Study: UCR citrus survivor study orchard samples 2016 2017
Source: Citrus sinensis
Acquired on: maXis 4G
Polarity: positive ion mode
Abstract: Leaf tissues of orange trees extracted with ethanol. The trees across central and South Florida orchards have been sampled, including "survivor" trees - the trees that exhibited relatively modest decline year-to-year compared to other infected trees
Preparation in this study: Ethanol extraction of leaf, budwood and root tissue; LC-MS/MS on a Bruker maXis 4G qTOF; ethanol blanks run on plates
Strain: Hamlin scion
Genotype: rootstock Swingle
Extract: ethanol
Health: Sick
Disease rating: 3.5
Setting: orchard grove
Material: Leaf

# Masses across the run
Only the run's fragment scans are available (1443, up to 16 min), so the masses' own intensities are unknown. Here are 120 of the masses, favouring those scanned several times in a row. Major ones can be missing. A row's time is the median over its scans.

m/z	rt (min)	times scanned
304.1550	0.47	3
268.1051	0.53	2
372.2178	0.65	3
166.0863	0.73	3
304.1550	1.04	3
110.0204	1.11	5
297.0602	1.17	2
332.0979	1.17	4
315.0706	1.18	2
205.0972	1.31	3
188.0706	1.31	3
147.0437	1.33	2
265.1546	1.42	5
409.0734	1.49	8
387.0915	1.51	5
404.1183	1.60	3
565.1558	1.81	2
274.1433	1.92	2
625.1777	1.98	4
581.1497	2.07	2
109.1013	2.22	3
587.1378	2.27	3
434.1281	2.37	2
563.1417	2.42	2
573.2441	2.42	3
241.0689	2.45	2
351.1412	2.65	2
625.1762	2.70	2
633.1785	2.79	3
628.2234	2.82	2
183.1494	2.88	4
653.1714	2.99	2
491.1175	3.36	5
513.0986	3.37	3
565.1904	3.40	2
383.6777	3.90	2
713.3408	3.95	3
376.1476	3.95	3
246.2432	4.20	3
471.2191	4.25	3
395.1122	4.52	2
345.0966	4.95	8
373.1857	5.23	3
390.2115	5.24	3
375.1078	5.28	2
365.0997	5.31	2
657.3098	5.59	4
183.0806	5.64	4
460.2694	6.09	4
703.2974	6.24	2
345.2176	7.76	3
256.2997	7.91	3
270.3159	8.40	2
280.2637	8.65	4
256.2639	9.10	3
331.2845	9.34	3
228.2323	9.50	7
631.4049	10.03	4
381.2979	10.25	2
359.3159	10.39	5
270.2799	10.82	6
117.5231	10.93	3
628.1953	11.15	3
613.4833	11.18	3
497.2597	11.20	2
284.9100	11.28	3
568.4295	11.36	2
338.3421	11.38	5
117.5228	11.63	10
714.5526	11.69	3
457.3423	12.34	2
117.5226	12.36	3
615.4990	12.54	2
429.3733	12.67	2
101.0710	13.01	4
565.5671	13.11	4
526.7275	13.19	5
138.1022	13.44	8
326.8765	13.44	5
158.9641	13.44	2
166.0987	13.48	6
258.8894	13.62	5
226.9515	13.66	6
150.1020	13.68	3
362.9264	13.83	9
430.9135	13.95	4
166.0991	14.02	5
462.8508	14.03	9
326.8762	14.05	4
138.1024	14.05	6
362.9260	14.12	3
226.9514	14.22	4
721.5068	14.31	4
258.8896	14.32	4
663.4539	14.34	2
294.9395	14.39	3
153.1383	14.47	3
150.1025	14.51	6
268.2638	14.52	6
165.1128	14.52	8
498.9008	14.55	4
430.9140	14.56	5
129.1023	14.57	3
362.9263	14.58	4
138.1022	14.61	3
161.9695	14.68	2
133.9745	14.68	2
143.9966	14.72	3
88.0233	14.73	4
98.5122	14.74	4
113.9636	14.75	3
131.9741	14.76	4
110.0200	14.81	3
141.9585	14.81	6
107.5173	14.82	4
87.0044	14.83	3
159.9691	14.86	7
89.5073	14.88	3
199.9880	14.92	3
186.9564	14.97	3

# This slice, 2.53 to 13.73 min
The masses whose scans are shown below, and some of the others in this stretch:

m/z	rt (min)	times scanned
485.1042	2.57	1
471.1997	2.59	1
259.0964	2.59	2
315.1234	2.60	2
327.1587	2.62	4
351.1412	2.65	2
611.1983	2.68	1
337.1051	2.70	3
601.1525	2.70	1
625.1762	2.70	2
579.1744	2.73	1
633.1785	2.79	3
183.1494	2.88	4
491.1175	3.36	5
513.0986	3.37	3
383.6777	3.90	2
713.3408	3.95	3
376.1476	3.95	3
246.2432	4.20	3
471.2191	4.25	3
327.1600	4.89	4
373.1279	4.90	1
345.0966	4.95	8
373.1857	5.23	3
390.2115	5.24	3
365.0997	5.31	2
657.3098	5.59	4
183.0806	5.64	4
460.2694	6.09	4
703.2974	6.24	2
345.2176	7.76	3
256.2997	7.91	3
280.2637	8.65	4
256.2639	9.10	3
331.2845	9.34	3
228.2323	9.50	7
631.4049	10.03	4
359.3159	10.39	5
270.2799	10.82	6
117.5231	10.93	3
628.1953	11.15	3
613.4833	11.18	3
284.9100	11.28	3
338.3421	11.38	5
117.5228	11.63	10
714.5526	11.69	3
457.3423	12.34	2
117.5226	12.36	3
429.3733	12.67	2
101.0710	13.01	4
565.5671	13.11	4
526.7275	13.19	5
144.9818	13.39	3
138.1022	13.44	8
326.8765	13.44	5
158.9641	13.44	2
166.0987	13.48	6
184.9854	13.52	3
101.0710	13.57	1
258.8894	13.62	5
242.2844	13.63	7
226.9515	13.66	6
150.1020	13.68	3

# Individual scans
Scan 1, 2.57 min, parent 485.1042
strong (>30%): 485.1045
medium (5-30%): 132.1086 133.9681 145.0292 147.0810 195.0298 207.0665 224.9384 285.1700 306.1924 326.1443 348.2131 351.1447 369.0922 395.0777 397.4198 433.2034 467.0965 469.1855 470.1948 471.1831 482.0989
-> Ion formula probably C22H22NaO11+. This scan alone may not settle the call.

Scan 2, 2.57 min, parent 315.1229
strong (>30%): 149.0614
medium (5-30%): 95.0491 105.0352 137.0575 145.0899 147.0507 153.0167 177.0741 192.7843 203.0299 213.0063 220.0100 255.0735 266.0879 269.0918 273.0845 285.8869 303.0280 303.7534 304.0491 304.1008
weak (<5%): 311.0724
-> Ion formula probably C18H19O5+. This scan alone may not settle the call. Some main peaks are unassigned, so the spectrum may be mixed.

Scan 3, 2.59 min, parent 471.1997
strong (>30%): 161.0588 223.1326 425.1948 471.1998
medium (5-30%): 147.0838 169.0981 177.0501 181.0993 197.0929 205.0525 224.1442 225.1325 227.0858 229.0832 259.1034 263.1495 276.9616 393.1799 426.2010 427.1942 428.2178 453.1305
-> [M+H]+ of C26H30O8; a weak lead is Limonin, CC1(C)OC2CC(=O)OCC23C1CC(=O)C1(C)C3CCC2(C)C(c3ccoc3)OC(=O)C3OC321 or something close to it.
Peak assignments:
- m/z 471.1998 C26H31O8+ (precursor)
- m/z 425.1948 C25H29O6+ loss of CH2O2
- m/z 263.1495 C12H23O6+
- m/z 227.0858 C18H11+
- m/z 225.1325 C9H21O6+
- m/z 223.1326 C13H19O3+
- m/z 181.0993 C14H13+
- m/z 161.0588 C10H9O2+
Candidates for C26H30O8 [M+H]+, with the chance of each:
- Limonin, CC1(C)OC2CC(=O)OCC23C1CC(=O)C1(C)C3CCC2(C)C(c3ccoc3)OC(=O)C3OC321 (34%)
- not listed (66%)

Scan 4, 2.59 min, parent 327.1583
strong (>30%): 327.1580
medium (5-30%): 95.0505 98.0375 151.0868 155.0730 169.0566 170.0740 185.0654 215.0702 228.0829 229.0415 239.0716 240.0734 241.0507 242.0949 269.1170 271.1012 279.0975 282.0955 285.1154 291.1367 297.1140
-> Ion formula probably C20H23O4+.

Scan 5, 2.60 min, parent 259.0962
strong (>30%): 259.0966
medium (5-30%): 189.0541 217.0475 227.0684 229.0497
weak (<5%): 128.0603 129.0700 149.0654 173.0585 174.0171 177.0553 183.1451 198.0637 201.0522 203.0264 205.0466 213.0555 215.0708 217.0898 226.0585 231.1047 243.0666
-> Likely formula C15H14O4 ([M+H]+, ion C15H15O4+).
Peak assignments:
- m/z 259.0966 C15H15O4+ (precursor)
- m/z 243.0666 C14H11O4+ loss of CH4
- m/z 229.0497 C13H9O4+ loss of C2H6
- m/z 227.0684 C14H11O3+ loss of CH4O
- m/z 217.0475 C12H9O4+ loss of C3H6
- m/z 215.0708 C13H11O3+ loss of C2H4O
- m/z 213.0555 C13H9O3+ loss of C2H6O
- m/z 189.0541 C11H9O3+ loss of C4H6O
- m/z 177.0553 C10H9O3+ loss of C5H6O
- m/z 173.0585 C11H9O2+ loss of C4H6O2
- m/z 129.0700 C10H9+
Candidates for C15H14O4 [M+H]+, with the chance of each:
- Xanthoxyletin, COc1c2c(cc3oc(=O)ccc13)OC(C)(C)C=C2 (24%)
- 5-Methoxyseselin, COc1cc2c(c3oc(=O)ccc13)C=CC(C)(C)O2 (7%)
- not listed (69%)

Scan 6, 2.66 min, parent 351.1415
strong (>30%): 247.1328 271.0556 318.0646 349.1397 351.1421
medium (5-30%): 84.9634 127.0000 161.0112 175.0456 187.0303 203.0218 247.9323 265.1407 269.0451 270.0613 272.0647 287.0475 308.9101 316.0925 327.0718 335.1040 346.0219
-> Ion formula probably C16H24NaO7+.
Peak assignments:
- m/z 265.1407 C13H22NaO4+ loss of C3H2O3
- m/z 247.1328 C15H19O3+
- m/z 127.0000 C3H4NaO4+

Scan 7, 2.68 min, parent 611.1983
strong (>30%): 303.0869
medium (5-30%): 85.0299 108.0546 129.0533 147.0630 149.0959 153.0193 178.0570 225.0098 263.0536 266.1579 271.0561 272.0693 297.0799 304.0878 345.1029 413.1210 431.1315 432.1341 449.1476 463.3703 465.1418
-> [M+H]+ of C28H34O15; a weak lead is Hesperidin, COc1ccc(C2CC(=O)c3c(O)cc(OC4OC(COC5OC(C)C(O)C(O)C5O)C(O)C(O)C4O)cc3O2)cc1O or something close to it. Class: Flavonoids.
Peak assignments:
- m/z 465.1418 C22H25O11+
- m/z 431.1315 C22H23O9+
- m/z 413.1210 C22H21O8+
- m/z 345.1029 C11H21O12+
- m/z 303.0869 C16H15O6+
- m/z 297.0799 C10H17O10+
- m/z 263.0536 C13H11O6+
- m/z 153.0193 C7H5O4+
- m/z 149.0959 C10H13O+
- m/z 129.0533 C6H9O3+

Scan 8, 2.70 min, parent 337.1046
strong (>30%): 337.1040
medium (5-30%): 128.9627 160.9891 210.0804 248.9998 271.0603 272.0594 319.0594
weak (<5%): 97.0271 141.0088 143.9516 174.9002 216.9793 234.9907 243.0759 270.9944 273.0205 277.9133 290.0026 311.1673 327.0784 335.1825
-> Ion formula probably C20H17O5+. May be an in-source fragment.

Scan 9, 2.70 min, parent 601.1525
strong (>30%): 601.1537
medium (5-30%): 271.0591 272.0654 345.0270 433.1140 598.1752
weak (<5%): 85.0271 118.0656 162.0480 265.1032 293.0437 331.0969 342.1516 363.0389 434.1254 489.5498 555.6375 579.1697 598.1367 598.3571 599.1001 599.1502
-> Ion formula probably C27H30NaO14+.
Peak assignments:
- m/z 433.1140 C21H21O10+
- m/z 265.1032 C12H18NaO5+
Candidates for C27H30O14 [M+Na]+, with the chance of each:
- CC1OC(OCC2OC(Oc3cc(O)c4c(=O)c(O)c(-c5ccccc5)oc4c3)C(O)C(O)C2O)C(O)C(O)C1O (8%)
- Rhoifolin, CC1OC(OC2C(Oc3cc(O)c4c(=O)cc(-c5ccc(O)cc5)oc4c3)OC(CO)C(O)C2O)C(O)C(O)C1O (5%)
- CC1OC(Oc2c(-c3ccc(O)c(O)c3)oc3ccccc3c2=O)C(OC2OC(CO)C(O)C(O)C2O)C(O)C1O (4%)
- CC1OC(OCC2OC(Oc3c(O)cc4oc(-c5ccccc5)cc(=O)c4c3O)C(O)C(O)C2O)C(O)C(O)C1O (4%)
- CC1OC(OC2C(Oc3ccc(-c4coc5cc(O)cc(O)c5c4=O)cc3)OC(CO)C(O)C2O)C(O)C(O)C1O (3%)
- not listed (76%)

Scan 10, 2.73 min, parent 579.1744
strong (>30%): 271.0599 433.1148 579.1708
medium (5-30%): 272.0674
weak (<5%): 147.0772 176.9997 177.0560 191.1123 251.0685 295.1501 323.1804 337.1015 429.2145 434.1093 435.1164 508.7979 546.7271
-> [M+H]+ of C27H30O14; a weak lead is Isorhoifolin, CC1OC(OCC2OC(Oc3cc(O)c4c(=O)cc(-c5ccc(O)cc5)oc4c3)C(O)C(O)C2O)C(O)C(O)C1O or something close to it.
Peak assignments:
- m/z 579.1708 C27H31O14+ (precursor)
- m/z 433.1148 C21H21O10+
- m/z 271.0599 C15H11O5+

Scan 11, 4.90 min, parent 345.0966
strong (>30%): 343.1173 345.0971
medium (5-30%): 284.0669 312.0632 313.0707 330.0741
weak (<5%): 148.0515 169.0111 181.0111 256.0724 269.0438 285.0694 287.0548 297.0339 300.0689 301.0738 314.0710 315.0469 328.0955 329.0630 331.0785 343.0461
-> Composition C18H17O7+; not identified further. Class: Flavonoids.
Peak assignments:
- m/z 345.0971 C18H17O7+ (precursor)
- m/z 329.0630 C17H13O7+ loss of CH4
- m/z 313.0707 C17H13O6+ loss of CH4O
- m/z 269.0438 C15H9O5+ loss of C3H8O2

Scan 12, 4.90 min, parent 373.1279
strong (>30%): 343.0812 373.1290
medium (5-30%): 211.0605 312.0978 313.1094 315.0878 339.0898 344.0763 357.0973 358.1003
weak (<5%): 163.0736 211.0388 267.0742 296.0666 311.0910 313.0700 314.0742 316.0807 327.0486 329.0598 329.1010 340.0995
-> [M+H]+ of C20H20O7; a weak lead is Sinensetin, COc1ccc(-c2cc(=O)c3c(OC)c(OC)c(OC)cc3o2)cc1OC or something close to it.
Peak assignments:
- m/z 373.1290 C20H21O7+ (precursor)
- m/z 357.0973 C19H17O7+ loss of CH4
- m/z 343.0812 C18H15O7+ loss of C2H6
- m/z 329.1010 C18H17O6+ loss of C2H4O
- m/z 315.0878 C17H15O6+ loss of C3H6O
- m/z 313.0700 C17H13O6+ loss of C3H8O
- m/z 311.0910 C18H15O5+ loss of C2H6O2
- m/z 211.0605 C10H11O5+
- m/z 211.0388 C13H7O3+
- m/z 163.0736 C10H11O2+
Candidates for C20H20O7 [M+H]+, with the chance of each:
- Sinensetin, COc1ccc(-c2cc(=O)c3c(OC)c(OC)c(OC)cc3o2)cc1OC (25%)
- Cerosilin B, COc1cc(-c2cc(=O)c3c(OC)c(OC)ccc3o2)cc(OC)c1OC (4%)
- COc1cc(OC)c2c(=O)cc(-c3cc(OC)c(OC)c(OC)c3)oc2c1 (4%)
- not listed (67%)

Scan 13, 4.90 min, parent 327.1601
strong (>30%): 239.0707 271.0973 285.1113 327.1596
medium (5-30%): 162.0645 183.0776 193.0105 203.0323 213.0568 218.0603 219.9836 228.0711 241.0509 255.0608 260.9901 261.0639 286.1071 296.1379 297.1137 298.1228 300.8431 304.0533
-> Ion formula probably C20H23O4+.

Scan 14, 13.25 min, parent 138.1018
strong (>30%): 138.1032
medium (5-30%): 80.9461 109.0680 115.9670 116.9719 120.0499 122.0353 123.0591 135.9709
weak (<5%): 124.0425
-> Ion formula probably C7H12N3+. This scan alone may not settle the call.

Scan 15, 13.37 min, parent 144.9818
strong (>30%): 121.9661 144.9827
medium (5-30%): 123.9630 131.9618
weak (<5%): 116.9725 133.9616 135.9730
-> Reads as inorganic or metal-containing ion.

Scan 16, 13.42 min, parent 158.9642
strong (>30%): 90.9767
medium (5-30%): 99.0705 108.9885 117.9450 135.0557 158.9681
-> Reads as salt cluster ion. This scan alone may not settle the call.

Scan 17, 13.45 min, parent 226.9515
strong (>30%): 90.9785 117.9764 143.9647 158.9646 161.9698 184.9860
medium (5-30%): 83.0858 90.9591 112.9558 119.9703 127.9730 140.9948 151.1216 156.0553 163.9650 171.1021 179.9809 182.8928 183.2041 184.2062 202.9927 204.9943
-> Reads as salt cluster ion. This scan alone may not settle the call.

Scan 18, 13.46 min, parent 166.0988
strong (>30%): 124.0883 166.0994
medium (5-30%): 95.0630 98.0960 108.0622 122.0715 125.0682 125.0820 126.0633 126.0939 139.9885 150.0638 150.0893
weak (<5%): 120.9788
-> Losses from the precursor: C2H2O to 124.0883. Fragments with one fitting formula: 98.0960 C6H12N+. No confident formula. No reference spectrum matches.

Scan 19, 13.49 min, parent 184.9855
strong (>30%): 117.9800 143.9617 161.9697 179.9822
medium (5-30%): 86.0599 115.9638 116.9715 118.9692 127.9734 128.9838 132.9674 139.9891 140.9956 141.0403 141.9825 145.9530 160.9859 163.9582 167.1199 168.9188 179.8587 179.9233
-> Reads as inorganic or metal-containing ion.

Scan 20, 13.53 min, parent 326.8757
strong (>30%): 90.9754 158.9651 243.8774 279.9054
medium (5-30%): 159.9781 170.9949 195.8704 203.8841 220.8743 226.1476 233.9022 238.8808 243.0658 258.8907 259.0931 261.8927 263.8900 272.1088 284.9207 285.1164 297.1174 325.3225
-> Reads as inorganic or metal-containing ion. This scan alone may not settle the call.

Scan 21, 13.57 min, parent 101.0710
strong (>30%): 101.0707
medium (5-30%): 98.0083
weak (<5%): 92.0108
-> Ion formula probably C4H9N2O+. This scan alone may not settle the call.

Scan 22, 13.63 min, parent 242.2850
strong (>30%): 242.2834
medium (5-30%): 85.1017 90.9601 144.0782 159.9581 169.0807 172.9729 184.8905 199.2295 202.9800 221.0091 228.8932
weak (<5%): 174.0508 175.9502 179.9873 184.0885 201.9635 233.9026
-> Ion formula probably C16H36N+.

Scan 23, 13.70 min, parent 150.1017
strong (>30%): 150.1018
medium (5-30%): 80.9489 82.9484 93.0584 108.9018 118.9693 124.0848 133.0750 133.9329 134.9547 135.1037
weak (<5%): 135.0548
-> Composition C8H12N3+; not identified further. This scan alone may not settle the call.

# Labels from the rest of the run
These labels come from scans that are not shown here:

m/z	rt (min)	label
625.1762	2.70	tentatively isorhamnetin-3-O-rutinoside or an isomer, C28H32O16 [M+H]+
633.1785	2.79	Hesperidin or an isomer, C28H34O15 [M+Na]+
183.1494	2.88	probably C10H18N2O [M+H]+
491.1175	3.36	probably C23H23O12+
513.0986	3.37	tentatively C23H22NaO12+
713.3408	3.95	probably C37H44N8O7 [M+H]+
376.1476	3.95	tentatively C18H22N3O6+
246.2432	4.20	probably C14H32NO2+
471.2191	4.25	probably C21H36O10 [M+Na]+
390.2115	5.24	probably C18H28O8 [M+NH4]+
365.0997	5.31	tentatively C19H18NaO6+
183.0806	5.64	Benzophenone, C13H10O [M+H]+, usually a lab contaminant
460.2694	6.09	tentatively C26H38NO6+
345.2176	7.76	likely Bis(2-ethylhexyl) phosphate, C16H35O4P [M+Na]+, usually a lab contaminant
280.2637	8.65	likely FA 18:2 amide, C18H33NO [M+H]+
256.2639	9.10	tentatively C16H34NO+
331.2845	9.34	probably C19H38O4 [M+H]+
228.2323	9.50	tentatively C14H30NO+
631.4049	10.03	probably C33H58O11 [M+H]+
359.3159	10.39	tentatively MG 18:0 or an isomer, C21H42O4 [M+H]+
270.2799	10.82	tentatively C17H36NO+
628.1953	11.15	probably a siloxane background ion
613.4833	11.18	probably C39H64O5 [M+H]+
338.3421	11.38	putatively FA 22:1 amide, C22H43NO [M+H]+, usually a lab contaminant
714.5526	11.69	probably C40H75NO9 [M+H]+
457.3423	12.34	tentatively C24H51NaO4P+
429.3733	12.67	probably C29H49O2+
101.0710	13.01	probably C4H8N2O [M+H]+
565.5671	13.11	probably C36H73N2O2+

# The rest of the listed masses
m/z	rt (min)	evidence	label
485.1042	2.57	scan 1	tentatively C22H22NaO11+
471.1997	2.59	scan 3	tentatively Limonin or an isomer, C26H30O8 [M+H]+
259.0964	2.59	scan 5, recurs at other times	probably C15H14O4 [M+H]+ (perhaps background, or a peak's tail)
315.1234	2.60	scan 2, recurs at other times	tentatively C18H19O5+ (the spectrum may be mixed) (perhaps background, or a peak's tail)
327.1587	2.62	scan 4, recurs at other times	tentatively C20H23O4+ (perhaps background, or a peak's tail)
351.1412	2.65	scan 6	tentatively C16H24NaO7+
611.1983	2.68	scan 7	tentatively Hesperidin or an isomer, C28H34O15 [M+H]+
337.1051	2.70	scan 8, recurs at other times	tentatively C20H17O5+ (perhaps background, or a peak's tail)
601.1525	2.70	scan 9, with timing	probably [M+Na]+ of the molecule that gives 579.1744 (tentatively Isorhoifolin or an isomer)
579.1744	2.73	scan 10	tentatively Isorhoifolin or an isomer, C27H30O14 [M+H]+
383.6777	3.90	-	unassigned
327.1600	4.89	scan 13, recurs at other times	tentatively C20H23O4+ (perhaps background, or a peak's tail)
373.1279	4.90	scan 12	tentatively Sinensetin or an isomer, C20H20O7 [M+H]+
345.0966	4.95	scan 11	C18H17O7+
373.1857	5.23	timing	probably [M+H]+ of the molecule that gives 390.2115 (C18H28O8)
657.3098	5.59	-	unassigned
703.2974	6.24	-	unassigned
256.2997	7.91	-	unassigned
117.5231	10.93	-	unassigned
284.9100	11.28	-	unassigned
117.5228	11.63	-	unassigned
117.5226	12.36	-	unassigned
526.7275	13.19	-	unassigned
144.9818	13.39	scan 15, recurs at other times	probably an inorganic or metal-containing ion (perhaps background, or a peak's tail)
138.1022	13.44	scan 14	tentatively C7H12N3+
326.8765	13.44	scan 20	probably an inorganic or metal-containing ion
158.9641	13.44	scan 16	probably a salt cluster ion
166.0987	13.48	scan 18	unassigned
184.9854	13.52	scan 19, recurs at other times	probably an inorganic or metal-containing ion (perhaps background, or a peak's tail)
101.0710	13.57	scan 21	tentatively C4H9N2O+
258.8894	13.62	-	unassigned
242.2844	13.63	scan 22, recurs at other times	tentatively C16H36N+ (perhaps background, or a peak's tail)
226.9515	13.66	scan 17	probably a salt cluster ion
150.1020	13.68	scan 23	probably C8H12N3+

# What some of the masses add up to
- At 2.73 min, 2 masses probably come from one molecule, tentatively Isorhoifolin or an isomer (C27H30O14): 579.1744 [M+H]+ and 601.1525 [M+Na]+.
- At 5.24 min, 2 masses probably come from one molecule, C18H28O8: 390.2115 [M+NH4]+ and 373.1857 [M+H]+.